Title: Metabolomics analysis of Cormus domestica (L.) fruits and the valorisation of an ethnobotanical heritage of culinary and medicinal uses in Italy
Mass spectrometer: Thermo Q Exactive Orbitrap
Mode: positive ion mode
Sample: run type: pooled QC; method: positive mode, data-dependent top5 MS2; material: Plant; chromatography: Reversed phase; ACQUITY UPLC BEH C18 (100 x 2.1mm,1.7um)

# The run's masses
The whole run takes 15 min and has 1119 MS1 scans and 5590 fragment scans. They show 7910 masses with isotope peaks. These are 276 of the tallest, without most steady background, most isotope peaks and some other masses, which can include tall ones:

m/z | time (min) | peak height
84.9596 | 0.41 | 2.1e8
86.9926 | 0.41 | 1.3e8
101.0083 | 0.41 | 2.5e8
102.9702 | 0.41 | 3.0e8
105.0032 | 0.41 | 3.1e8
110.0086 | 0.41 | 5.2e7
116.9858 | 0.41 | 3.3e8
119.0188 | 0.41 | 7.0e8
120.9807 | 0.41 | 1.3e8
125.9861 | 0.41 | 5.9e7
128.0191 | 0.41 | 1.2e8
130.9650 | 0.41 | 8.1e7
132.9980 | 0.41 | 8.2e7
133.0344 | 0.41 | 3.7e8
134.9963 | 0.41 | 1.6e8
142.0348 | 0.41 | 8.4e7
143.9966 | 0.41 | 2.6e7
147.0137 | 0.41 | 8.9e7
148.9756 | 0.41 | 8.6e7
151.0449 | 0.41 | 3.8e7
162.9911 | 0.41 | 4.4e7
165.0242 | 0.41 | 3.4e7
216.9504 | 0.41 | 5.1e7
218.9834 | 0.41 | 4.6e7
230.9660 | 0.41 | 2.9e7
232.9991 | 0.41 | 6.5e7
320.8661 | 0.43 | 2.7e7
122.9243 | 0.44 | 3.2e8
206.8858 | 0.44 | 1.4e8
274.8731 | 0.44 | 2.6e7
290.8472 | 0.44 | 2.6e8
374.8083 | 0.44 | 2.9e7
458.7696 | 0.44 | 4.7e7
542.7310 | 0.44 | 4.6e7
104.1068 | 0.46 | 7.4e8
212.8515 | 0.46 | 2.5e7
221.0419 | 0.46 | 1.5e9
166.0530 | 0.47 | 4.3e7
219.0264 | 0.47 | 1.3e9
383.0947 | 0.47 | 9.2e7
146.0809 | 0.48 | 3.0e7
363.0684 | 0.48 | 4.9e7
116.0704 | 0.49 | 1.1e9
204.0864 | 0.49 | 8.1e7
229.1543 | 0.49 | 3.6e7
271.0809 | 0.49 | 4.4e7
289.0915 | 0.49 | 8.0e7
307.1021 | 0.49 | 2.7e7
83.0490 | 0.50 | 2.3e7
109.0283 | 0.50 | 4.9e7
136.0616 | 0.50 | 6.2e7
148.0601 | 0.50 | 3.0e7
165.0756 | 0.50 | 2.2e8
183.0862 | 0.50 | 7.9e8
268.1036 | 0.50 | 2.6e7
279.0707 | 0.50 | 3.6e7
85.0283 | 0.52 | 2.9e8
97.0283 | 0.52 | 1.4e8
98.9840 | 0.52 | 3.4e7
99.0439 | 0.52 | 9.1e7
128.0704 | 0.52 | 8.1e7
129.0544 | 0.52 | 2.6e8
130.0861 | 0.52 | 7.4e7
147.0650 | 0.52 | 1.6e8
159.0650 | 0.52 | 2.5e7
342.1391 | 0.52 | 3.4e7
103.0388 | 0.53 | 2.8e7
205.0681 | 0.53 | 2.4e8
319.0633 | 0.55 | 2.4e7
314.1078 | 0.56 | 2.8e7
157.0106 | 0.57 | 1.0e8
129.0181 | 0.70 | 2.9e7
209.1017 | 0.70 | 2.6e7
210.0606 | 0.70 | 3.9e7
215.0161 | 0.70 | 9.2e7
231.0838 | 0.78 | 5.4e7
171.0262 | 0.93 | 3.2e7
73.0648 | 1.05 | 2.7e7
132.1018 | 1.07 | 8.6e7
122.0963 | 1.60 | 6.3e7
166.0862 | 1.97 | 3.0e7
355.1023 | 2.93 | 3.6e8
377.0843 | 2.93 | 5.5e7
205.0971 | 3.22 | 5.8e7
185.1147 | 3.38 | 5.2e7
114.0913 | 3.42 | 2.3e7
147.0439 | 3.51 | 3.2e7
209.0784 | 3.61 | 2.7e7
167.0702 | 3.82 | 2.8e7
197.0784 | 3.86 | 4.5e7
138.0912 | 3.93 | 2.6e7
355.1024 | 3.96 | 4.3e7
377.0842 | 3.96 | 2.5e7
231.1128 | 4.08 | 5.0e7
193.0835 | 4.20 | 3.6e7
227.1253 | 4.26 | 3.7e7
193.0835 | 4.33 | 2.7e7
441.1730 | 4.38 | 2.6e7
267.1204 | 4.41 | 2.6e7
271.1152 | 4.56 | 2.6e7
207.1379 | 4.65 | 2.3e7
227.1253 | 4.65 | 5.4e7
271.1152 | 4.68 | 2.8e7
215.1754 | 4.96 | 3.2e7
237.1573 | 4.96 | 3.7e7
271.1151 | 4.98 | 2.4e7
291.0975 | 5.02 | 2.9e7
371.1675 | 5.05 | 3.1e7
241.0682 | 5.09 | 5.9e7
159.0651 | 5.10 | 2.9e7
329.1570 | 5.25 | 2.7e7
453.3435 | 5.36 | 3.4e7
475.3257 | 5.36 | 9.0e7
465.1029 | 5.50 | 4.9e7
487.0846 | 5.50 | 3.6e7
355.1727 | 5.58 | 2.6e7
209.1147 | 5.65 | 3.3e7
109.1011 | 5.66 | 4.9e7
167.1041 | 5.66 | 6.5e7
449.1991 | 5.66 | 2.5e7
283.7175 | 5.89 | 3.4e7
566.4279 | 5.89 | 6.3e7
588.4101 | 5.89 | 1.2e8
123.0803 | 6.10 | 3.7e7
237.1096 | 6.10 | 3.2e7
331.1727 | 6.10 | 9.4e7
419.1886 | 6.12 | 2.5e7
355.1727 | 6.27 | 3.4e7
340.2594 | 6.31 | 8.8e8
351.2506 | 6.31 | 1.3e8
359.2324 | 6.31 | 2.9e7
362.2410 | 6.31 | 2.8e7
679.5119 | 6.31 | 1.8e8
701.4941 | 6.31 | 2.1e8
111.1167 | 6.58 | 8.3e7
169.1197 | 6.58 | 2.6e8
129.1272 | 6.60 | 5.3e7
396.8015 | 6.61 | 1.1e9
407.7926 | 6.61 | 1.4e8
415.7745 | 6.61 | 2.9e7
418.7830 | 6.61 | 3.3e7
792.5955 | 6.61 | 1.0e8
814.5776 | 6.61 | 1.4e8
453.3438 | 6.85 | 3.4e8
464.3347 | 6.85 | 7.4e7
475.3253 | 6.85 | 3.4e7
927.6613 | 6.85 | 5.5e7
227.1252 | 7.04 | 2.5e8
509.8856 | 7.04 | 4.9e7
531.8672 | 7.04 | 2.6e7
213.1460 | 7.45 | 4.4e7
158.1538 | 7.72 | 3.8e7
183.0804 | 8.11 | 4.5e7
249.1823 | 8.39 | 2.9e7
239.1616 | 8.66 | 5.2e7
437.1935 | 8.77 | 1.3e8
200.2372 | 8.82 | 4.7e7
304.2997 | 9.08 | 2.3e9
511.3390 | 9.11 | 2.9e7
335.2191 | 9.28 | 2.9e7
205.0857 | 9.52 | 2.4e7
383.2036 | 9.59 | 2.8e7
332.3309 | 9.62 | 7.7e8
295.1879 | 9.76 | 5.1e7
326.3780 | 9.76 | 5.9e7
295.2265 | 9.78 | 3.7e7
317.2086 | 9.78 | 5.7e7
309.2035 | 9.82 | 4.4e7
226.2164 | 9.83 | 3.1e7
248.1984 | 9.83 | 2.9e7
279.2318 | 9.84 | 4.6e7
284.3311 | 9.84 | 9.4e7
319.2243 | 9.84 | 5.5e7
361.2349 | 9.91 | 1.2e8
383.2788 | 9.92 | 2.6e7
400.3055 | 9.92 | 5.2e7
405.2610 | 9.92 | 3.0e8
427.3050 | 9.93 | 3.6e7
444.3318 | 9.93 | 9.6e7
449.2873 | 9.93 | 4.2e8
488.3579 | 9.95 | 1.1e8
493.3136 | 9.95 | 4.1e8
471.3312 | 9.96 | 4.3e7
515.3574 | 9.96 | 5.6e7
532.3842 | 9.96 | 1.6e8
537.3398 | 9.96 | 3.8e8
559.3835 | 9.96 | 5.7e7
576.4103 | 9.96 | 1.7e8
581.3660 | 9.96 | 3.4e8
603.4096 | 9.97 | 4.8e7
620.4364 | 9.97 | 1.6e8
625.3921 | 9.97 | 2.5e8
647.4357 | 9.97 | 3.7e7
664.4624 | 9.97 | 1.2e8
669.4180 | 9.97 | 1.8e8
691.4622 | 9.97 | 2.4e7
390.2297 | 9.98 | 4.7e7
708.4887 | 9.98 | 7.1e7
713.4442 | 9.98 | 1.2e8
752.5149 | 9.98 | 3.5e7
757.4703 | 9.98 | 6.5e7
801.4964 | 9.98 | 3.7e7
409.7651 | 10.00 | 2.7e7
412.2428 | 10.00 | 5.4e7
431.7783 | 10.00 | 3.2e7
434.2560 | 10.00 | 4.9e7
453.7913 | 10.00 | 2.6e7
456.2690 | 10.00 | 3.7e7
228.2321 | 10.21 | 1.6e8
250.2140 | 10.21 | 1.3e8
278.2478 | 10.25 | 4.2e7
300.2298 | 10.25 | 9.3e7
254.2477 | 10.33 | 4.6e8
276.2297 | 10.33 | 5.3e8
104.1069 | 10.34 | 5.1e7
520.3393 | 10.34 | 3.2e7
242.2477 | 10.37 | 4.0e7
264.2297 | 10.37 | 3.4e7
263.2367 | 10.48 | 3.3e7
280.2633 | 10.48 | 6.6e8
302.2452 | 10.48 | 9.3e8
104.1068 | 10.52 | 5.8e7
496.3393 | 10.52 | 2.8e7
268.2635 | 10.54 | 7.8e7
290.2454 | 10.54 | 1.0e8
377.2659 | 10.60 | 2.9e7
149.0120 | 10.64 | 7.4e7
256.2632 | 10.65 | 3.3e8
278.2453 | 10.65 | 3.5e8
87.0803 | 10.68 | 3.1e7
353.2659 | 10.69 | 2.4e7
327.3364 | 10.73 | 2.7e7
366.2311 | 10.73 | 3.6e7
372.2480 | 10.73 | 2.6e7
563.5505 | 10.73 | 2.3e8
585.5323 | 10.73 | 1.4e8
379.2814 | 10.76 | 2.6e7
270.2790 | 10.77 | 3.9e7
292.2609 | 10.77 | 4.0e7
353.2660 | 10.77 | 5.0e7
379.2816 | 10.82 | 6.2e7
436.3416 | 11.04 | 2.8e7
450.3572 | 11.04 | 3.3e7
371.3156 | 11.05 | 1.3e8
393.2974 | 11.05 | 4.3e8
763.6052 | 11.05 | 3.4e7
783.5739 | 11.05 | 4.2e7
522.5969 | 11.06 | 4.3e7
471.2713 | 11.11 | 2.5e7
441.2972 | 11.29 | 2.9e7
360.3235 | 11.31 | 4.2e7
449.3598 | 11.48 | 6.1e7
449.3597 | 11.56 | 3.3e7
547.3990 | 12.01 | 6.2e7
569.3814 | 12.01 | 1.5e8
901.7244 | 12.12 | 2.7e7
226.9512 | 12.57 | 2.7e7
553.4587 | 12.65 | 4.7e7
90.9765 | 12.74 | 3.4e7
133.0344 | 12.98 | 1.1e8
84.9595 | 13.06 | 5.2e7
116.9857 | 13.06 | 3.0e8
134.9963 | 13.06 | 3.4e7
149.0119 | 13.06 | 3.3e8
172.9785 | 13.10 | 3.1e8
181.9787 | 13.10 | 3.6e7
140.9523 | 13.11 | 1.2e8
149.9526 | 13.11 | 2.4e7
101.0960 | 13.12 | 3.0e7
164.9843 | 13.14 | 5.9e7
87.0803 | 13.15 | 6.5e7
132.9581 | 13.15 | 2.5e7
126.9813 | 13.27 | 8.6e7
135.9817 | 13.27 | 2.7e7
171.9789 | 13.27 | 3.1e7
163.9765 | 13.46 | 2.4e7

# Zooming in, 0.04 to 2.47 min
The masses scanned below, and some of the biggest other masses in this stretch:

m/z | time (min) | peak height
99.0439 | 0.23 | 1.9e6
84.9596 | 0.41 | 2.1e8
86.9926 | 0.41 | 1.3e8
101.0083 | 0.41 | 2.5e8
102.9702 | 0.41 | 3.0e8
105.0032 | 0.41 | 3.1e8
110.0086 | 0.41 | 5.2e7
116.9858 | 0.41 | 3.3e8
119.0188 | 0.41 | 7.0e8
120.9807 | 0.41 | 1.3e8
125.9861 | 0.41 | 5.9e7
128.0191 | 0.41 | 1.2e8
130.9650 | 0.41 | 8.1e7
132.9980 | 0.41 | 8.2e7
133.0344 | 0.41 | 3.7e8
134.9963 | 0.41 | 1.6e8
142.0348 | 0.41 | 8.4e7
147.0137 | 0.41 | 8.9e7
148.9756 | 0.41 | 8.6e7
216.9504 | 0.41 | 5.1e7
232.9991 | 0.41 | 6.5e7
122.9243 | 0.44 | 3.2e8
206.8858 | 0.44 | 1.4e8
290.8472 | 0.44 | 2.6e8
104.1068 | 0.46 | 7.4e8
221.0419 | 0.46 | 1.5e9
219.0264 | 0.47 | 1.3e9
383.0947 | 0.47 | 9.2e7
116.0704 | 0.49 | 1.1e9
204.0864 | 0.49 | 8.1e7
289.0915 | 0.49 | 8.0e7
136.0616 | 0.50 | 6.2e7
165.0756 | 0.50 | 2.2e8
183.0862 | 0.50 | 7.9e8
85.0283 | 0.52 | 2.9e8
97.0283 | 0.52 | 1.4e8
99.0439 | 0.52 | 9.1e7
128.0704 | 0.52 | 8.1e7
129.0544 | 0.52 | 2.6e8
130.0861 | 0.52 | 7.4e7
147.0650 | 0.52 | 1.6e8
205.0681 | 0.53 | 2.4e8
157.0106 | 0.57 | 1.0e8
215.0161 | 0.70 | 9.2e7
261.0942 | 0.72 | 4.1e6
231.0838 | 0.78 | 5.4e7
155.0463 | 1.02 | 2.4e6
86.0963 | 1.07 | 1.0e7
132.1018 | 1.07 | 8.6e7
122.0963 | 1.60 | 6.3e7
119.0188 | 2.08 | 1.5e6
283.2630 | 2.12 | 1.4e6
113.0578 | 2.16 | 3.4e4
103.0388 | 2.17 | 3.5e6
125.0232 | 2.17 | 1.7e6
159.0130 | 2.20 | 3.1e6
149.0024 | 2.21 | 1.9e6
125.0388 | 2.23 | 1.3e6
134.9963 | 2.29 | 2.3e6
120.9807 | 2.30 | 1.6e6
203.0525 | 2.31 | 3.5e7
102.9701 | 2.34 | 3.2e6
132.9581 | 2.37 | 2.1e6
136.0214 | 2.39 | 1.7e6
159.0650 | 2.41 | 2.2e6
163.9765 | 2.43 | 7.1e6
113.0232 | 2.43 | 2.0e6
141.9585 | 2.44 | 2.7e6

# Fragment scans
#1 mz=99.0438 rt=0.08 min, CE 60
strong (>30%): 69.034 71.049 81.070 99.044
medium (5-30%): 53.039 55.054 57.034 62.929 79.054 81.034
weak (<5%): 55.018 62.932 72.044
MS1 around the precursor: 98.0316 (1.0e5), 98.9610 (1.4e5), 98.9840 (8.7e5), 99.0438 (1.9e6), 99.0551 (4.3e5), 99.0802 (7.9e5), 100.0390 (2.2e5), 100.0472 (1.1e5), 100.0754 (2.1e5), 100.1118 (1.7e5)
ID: Ion formula C5H7O2+; adduct and structure open. The spectrum may be mixed.

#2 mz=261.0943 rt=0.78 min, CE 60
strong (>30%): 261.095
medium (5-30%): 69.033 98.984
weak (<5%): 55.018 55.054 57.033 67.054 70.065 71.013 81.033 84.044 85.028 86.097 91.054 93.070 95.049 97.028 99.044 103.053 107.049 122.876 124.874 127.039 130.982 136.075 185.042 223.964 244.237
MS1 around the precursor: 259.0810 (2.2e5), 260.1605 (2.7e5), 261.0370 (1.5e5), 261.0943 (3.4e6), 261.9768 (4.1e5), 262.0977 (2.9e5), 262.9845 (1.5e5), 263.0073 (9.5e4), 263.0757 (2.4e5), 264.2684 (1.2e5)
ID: Low-mass fragments fit 107.049 C7H7O+, 99.044 C5H7O2+, 97.028 C5H5O2+, 95.049 C6H7O+, 93.070 C7H9+, 91.054 C7H7+, 86.097 C5H12N+, 85.028 C4H5O2+, 84.044 C4H6NO+, 81.033 C5H5O+, 71.013 C3H3O2+, 70.065 C4H8N+, 69.033 C4H5O+, 67.054 C5H7+, 57.033 C3H5O+, 55.054 C4H7+, 55.018 C3H3O+. Often a marker: 91.054 (benzyl or tropylium), 86.097 (leucine or isoleucine immonium), 84.044 (glutamate or glutamine fragment); isomers are possible. No formula scored well. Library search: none.

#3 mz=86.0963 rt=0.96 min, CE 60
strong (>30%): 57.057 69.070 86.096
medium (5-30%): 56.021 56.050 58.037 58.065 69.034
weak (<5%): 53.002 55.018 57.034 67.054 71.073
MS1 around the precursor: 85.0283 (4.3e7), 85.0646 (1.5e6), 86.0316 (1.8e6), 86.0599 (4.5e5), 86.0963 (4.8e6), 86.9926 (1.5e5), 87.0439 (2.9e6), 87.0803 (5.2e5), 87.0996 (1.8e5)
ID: Likely formula C5H11N ([M+H]+, ion C5H12N+). Estimated probability 0.76.
Peaks:
  56.050: C3H6N+
  58.065: C3H8N+
  69.070: C5H9+
  86.096: precursor
Candidates for C5H11N [M+H]+, with the chance of each:
  pentan-2-imine, CCCC(C)=N: 6%
  Piperidine, C1CCNCC1: 4%
  other: 90%

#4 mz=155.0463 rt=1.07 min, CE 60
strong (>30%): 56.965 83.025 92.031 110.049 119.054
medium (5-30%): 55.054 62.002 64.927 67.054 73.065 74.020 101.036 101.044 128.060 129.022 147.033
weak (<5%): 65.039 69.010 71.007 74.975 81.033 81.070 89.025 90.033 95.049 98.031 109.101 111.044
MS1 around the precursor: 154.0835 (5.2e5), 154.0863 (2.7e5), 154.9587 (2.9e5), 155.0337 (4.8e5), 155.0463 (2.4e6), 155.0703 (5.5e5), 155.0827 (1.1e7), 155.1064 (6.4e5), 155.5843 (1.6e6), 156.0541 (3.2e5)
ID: Low-mass fragments fit 73.065 C4H9O+, 67.054 C5H7+, 55.054 C4H7+. No formula scored well. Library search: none. The spectrum may be mixed.

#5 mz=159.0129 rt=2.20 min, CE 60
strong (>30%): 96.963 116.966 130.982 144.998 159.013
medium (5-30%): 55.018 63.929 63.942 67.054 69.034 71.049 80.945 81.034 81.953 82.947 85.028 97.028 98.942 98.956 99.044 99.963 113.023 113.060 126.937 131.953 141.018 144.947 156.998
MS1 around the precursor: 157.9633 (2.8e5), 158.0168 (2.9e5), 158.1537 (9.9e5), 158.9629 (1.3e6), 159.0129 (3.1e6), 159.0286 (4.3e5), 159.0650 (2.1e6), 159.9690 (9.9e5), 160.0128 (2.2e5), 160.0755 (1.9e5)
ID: Reads as inorganic or metal-containing ion. Estimated probability 0.80. The spectrum may be mixed.

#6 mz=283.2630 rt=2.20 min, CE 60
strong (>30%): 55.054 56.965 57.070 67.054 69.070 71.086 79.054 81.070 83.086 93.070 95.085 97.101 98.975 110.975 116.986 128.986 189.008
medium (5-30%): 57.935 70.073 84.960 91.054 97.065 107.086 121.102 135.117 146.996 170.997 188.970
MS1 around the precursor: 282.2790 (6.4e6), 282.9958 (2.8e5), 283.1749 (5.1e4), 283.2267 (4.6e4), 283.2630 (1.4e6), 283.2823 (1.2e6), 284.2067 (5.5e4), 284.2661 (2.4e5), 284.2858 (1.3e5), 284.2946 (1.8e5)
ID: Likely formula C18H34O2 ([M+H]+, ion C18H35O2+). Estimated probability 0.88. The spectrum may be mixed.
Peaks:
  55.054: C4H7+
  57.070: C4H9+
  67.054: C5H7+
  69.070: C5H9+
  71.086: C5H11+
  79.054: C6H7+
  81.070: C6H9+
  83.086: C6H11+
  91.054: C7H7+
  93.070: C7H9+
  95.085: C7H11+
  97.065: C6H9O+
  97.101: C7H13+
  107.086: C8H11+
  121.102: C9H13+
  135.117: C10H15+

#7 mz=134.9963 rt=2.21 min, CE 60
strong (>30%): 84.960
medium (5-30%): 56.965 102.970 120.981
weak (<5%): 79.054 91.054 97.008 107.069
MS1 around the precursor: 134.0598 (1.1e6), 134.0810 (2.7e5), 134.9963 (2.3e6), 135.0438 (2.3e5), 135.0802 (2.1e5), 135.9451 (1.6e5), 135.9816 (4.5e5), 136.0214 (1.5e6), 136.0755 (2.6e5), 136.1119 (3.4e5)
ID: Probably not a sample metabolite as such: calcium adduct ion, CaC2H7O4+. Estimated probability 0.78.

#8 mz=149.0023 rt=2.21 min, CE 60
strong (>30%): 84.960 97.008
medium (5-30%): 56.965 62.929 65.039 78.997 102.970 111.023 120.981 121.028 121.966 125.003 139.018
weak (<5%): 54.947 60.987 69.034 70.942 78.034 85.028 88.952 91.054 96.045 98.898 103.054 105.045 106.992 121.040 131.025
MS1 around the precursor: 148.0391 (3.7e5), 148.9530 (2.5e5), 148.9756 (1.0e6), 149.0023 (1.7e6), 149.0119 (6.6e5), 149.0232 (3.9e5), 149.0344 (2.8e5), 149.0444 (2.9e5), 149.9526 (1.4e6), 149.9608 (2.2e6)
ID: Probably not a sample metabolite as such: calcium adduct ion, CaC5H5N2O+. A better scan would help confirm this. Estimated probability 0.69. The spectrum may be mixed.

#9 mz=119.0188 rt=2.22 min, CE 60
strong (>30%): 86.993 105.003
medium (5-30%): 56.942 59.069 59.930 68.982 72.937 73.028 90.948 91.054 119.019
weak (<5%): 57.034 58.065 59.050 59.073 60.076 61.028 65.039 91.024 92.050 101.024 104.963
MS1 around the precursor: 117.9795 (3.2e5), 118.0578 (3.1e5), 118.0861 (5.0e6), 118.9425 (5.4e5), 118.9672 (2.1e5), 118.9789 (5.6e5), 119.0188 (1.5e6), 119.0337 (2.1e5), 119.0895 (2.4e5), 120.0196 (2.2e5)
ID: Probably not a sample metabolite as such: magnesium adduct ion, MgC2H7O4+. Estimated probability 0.82. The spectrum may be mixed.

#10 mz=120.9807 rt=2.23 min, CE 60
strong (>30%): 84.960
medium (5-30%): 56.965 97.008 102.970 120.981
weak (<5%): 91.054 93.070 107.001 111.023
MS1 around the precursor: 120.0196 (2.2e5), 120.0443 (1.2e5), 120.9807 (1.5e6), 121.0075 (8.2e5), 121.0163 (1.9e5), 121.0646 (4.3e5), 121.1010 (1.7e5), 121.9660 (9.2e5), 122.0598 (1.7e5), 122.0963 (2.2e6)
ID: Probably not a sample metabolite as such: calcium adduct ion, CaCH5O4+. Estimated probability 0.56. The spectrum may be mixed.

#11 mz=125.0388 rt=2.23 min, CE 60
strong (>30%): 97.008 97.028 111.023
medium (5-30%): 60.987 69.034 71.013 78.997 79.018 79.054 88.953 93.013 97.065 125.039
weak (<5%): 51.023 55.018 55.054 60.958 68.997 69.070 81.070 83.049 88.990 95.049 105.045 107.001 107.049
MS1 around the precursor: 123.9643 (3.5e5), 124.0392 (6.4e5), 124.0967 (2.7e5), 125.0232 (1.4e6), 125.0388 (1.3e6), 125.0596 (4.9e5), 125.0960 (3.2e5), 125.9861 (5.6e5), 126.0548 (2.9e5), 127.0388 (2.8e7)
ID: Probably not a sample metabolite as such: aluminium adduct ion, AlC2H10O4+. Estimated probability 0.86. The spectrum may be mixed.

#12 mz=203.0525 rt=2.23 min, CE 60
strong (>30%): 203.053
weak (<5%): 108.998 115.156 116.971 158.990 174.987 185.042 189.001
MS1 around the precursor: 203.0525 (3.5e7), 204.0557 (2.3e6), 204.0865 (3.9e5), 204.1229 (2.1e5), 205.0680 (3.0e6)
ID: Ion formula C6H12NaO6+; adduct and structure open. A better scan would help confirm this.

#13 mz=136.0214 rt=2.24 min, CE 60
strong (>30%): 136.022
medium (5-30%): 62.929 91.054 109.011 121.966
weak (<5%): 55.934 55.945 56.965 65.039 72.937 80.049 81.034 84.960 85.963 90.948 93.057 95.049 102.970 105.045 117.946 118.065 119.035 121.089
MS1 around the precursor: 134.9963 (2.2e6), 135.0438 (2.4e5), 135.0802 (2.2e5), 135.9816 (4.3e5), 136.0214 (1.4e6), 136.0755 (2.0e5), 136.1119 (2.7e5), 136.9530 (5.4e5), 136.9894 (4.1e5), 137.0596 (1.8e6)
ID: Best ion formula, uncertain: C7H6NS+. The spectrum may be mixed.

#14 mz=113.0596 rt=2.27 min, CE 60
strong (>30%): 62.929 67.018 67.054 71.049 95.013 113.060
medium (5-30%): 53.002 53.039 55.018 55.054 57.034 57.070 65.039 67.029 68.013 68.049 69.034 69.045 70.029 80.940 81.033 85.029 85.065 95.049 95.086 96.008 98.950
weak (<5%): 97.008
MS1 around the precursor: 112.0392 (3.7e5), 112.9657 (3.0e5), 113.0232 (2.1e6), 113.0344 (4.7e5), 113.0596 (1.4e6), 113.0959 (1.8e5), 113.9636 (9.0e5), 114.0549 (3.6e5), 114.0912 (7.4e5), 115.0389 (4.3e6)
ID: Likely formula C6H8O2 ([M+H]+, ion C6H9O2+). Estimated probability 0.85. The spectrum may be mixed.
Peaks:
  53.002: C3HO+
  53.039: C4H5+
  55.018: C3H3O+
  55.054: C4H7+
  57.034: C3H5O+
  57.070: C4H9+
  65.039: C5H5+
  67.018: C4H3O+
  67.054: C5H7+
  69.034: C4H5O+
  71.049: C4H7O+
  81.033: C5H5O+
  85.029: C4H5O2+
  85.065: C5H9O+
  95.049: C6H7O+
  113.060: precursor

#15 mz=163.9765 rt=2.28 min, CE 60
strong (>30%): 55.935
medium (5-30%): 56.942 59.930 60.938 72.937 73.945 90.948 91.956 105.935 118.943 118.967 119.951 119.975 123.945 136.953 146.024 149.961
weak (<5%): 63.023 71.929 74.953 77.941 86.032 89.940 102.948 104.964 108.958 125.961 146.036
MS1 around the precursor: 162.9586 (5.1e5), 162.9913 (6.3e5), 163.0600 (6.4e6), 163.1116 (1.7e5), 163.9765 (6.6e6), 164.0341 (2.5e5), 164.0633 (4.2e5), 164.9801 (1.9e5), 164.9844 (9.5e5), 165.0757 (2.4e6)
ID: Reads as inorganic or metal-containing ion. Estimated probability 0.80.

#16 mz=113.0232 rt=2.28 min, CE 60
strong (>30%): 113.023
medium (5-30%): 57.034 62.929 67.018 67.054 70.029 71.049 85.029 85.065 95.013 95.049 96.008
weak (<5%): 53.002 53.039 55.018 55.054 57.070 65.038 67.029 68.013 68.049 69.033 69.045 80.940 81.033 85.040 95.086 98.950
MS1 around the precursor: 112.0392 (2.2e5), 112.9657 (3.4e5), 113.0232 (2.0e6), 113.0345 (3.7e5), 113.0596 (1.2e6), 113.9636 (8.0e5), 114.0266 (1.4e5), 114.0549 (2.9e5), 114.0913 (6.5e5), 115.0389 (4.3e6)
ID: Likely formula C5H4O3 ([M+H]+, ion C5H5O3+). The spectrum may be mixed.

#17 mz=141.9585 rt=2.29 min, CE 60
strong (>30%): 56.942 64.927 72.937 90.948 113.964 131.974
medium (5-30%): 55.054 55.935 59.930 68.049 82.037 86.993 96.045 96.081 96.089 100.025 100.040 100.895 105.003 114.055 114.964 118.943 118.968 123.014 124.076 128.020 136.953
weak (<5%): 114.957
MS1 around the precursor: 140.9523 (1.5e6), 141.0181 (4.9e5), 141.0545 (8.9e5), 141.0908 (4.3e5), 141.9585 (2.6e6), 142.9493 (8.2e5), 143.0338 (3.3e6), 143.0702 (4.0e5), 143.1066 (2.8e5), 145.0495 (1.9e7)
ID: Reads as inorganic or metal-containing ion. Estimated probability 0.80.

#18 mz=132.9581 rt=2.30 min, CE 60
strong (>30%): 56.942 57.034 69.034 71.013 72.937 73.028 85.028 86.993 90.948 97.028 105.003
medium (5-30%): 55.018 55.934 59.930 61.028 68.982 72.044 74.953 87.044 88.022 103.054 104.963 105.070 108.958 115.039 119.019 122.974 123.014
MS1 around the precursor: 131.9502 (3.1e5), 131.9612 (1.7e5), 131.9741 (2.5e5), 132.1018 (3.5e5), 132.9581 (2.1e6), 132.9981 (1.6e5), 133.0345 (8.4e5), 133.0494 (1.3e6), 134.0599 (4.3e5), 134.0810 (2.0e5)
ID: Probably not a sample metabolite as such: iron adduct ion, FeC2H5O3+. Estimated probability 0.97. The spectrum may be mixed.

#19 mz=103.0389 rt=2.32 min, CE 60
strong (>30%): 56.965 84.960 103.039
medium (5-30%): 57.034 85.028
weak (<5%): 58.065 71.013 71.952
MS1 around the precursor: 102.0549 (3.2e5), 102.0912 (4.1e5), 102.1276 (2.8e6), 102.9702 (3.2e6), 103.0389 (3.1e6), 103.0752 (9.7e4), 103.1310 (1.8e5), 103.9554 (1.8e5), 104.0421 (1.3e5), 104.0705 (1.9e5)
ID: Likely formula C4H6O3 ([M+H]+, ion C4H7O3+). Some main peaks are unassigned, so the spectrum may be mixed. The spectrum may be mixed.

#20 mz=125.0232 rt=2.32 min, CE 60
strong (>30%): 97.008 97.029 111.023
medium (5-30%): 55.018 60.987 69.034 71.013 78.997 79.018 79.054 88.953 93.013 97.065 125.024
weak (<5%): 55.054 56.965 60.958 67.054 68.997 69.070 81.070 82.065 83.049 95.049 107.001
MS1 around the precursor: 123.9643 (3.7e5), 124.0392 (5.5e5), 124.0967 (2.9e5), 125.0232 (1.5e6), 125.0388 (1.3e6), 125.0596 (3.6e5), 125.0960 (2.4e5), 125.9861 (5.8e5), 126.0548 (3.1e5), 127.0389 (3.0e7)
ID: Best ion formula, uncertain: C6H5O3+. Some main peaks are unassigned, so the spectrum may be mixed. The spectrum may be mixed.

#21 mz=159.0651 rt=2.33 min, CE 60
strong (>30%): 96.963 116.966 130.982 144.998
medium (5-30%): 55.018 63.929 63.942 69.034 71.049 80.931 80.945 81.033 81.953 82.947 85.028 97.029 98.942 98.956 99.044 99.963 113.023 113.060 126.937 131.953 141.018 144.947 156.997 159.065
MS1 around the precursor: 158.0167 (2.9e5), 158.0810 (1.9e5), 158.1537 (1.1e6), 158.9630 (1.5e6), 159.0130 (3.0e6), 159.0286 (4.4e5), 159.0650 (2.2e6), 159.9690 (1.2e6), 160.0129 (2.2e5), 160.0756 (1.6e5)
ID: Best ion formula, uncertain: C7H11O4+. Some main peaks are unassigned, so the spectrum may be mixed. The spectrum may be mixed.

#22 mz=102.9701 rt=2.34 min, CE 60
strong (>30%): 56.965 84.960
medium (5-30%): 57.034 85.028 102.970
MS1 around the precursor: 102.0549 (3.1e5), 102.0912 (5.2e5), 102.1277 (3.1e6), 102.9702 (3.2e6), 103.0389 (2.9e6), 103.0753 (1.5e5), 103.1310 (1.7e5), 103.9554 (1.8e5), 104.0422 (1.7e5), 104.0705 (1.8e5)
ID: Reads as inorganic or metal-containing ion. Estimated probability 0.80. The spectrum may be mixed.

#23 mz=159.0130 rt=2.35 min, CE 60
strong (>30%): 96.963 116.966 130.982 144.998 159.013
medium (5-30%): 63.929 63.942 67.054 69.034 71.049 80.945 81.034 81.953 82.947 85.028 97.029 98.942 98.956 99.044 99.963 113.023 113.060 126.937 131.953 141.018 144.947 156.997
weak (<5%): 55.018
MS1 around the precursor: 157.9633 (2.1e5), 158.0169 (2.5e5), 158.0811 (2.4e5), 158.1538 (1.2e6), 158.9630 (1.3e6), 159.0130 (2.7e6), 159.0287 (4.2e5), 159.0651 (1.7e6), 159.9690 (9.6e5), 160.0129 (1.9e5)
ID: Reads as inorganic or metal-containing ion. Estimated probability 0.80. The spectrum may be mixed.

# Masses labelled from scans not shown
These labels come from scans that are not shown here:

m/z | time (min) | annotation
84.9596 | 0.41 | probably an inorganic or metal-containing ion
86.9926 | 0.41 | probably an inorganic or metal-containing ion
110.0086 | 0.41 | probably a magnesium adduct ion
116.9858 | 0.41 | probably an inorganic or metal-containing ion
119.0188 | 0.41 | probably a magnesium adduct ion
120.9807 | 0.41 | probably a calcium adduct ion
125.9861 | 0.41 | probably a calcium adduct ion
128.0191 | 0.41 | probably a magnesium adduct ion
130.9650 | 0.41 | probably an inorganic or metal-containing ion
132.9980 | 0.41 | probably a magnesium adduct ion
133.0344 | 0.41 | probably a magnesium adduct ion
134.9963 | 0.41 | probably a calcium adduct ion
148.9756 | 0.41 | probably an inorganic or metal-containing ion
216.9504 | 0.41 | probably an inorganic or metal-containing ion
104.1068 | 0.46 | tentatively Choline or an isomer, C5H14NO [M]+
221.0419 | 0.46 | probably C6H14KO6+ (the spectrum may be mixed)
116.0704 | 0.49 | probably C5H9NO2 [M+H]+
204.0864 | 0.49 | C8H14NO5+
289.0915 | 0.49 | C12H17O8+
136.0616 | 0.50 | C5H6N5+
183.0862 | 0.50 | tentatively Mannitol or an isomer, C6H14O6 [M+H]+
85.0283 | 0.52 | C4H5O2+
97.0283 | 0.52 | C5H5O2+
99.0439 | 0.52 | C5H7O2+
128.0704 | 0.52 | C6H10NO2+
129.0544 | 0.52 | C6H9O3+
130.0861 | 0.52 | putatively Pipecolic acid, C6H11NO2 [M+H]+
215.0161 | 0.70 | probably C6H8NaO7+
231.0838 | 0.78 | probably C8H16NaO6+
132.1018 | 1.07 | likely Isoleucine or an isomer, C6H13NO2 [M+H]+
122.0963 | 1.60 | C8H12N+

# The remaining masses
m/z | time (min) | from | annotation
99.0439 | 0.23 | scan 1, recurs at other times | probably C5H7O2+ (the spectrum may be mixed) (perhaps background, or a peak's tail)
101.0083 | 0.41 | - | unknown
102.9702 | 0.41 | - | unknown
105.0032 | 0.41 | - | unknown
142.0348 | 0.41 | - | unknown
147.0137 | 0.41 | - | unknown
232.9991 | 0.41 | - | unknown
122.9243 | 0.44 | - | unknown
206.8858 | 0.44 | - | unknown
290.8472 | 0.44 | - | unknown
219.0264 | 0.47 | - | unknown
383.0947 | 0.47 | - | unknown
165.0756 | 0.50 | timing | probably [M+H-H2O]+ of the molecule that gives 183.0862 (tentatively Mannitol or an isomer)
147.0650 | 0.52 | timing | probably [M+H-2H2O]+ of the molecule that gives 183.0862 (tentatively Mannitol or an isomer)
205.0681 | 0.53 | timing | probably [M+Na]+ of the molecule that gives 183.0862 (tentatively Mannitol or an isomer)
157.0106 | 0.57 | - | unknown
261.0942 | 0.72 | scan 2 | unknown
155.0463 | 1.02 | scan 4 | unknown
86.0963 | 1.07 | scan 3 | probably C5H11N [M+H]+
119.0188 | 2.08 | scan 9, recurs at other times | probably a magnesium adduct ion (perhaps background, or a peak's tail)
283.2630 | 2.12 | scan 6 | probably C18H34O2 [M+H]+ (the spectrum may be mixed)
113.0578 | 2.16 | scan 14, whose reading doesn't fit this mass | unknown
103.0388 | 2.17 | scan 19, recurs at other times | probably C4H6O3 [M+H]+ (the spectrum may be mixed) (perhaps background, or a peak's tail)
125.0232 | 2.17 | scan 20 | tentatively C6H5O3+ (the spectrum may be mixed)
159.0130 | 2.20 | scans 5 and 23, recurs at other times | probably an inorganic or metal-containing ion (perhaps background, or a peak's tail)
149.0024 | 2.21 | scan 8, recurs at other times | probably a calcium adduct ion (perhaps background, or a peak's tail)
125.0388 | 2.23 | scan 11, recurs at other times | probably an aluminium adduct ion (perhaps background, or a peak's tail)
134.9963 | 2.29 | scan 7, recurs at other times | probably a calcium adduct ion (perhaps background, or a peak's tail)
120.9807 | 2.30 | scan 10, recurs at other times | probably a calcium adduct ion (perhaps background, or a peak's tail)
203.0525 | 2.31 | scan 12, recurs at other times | probably C6H12NaO6+ (perhaps background, or a peak's tail)
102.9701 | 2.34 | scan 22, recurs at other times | probably an inorganic or metal-containing ion (perhaps background, or a peak's tail)
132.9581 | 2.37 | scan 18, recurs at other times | probably an iron adduct ion (perhaps background, or a peak's tail)
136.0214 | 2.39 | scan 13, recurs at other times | tentatively C7H6NS+ (the spectrum may be mixed) (perhaps background, or a peak's tail)
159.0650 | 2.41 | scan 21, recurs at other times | tentatively C7H11O4+ (the spectrum may be mixed) (perhaps background, or a peak's tail)
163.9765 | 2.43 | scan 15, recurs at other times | probably an inorganic or metal-containing ion (perhaps background, or a peak's tail)
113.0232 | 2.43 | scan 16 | probably C5H4O3 [M+H]+ (the spectrum may be mixed)
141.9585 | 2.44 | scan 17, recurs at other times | probably an inorganic or metal-containing ion (perhaps background, or a peak's tail)

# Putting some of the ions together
- At 0.50 min, 4 masses probably come from one molecule, tentatively Mannitol or an isomer (C6H14O6): 183.0862 [M+H]+, 205.0681 [M+Na]+, 165.0756 [M+H-H2O]+ and 147.0650 [M+H-2H2O]+.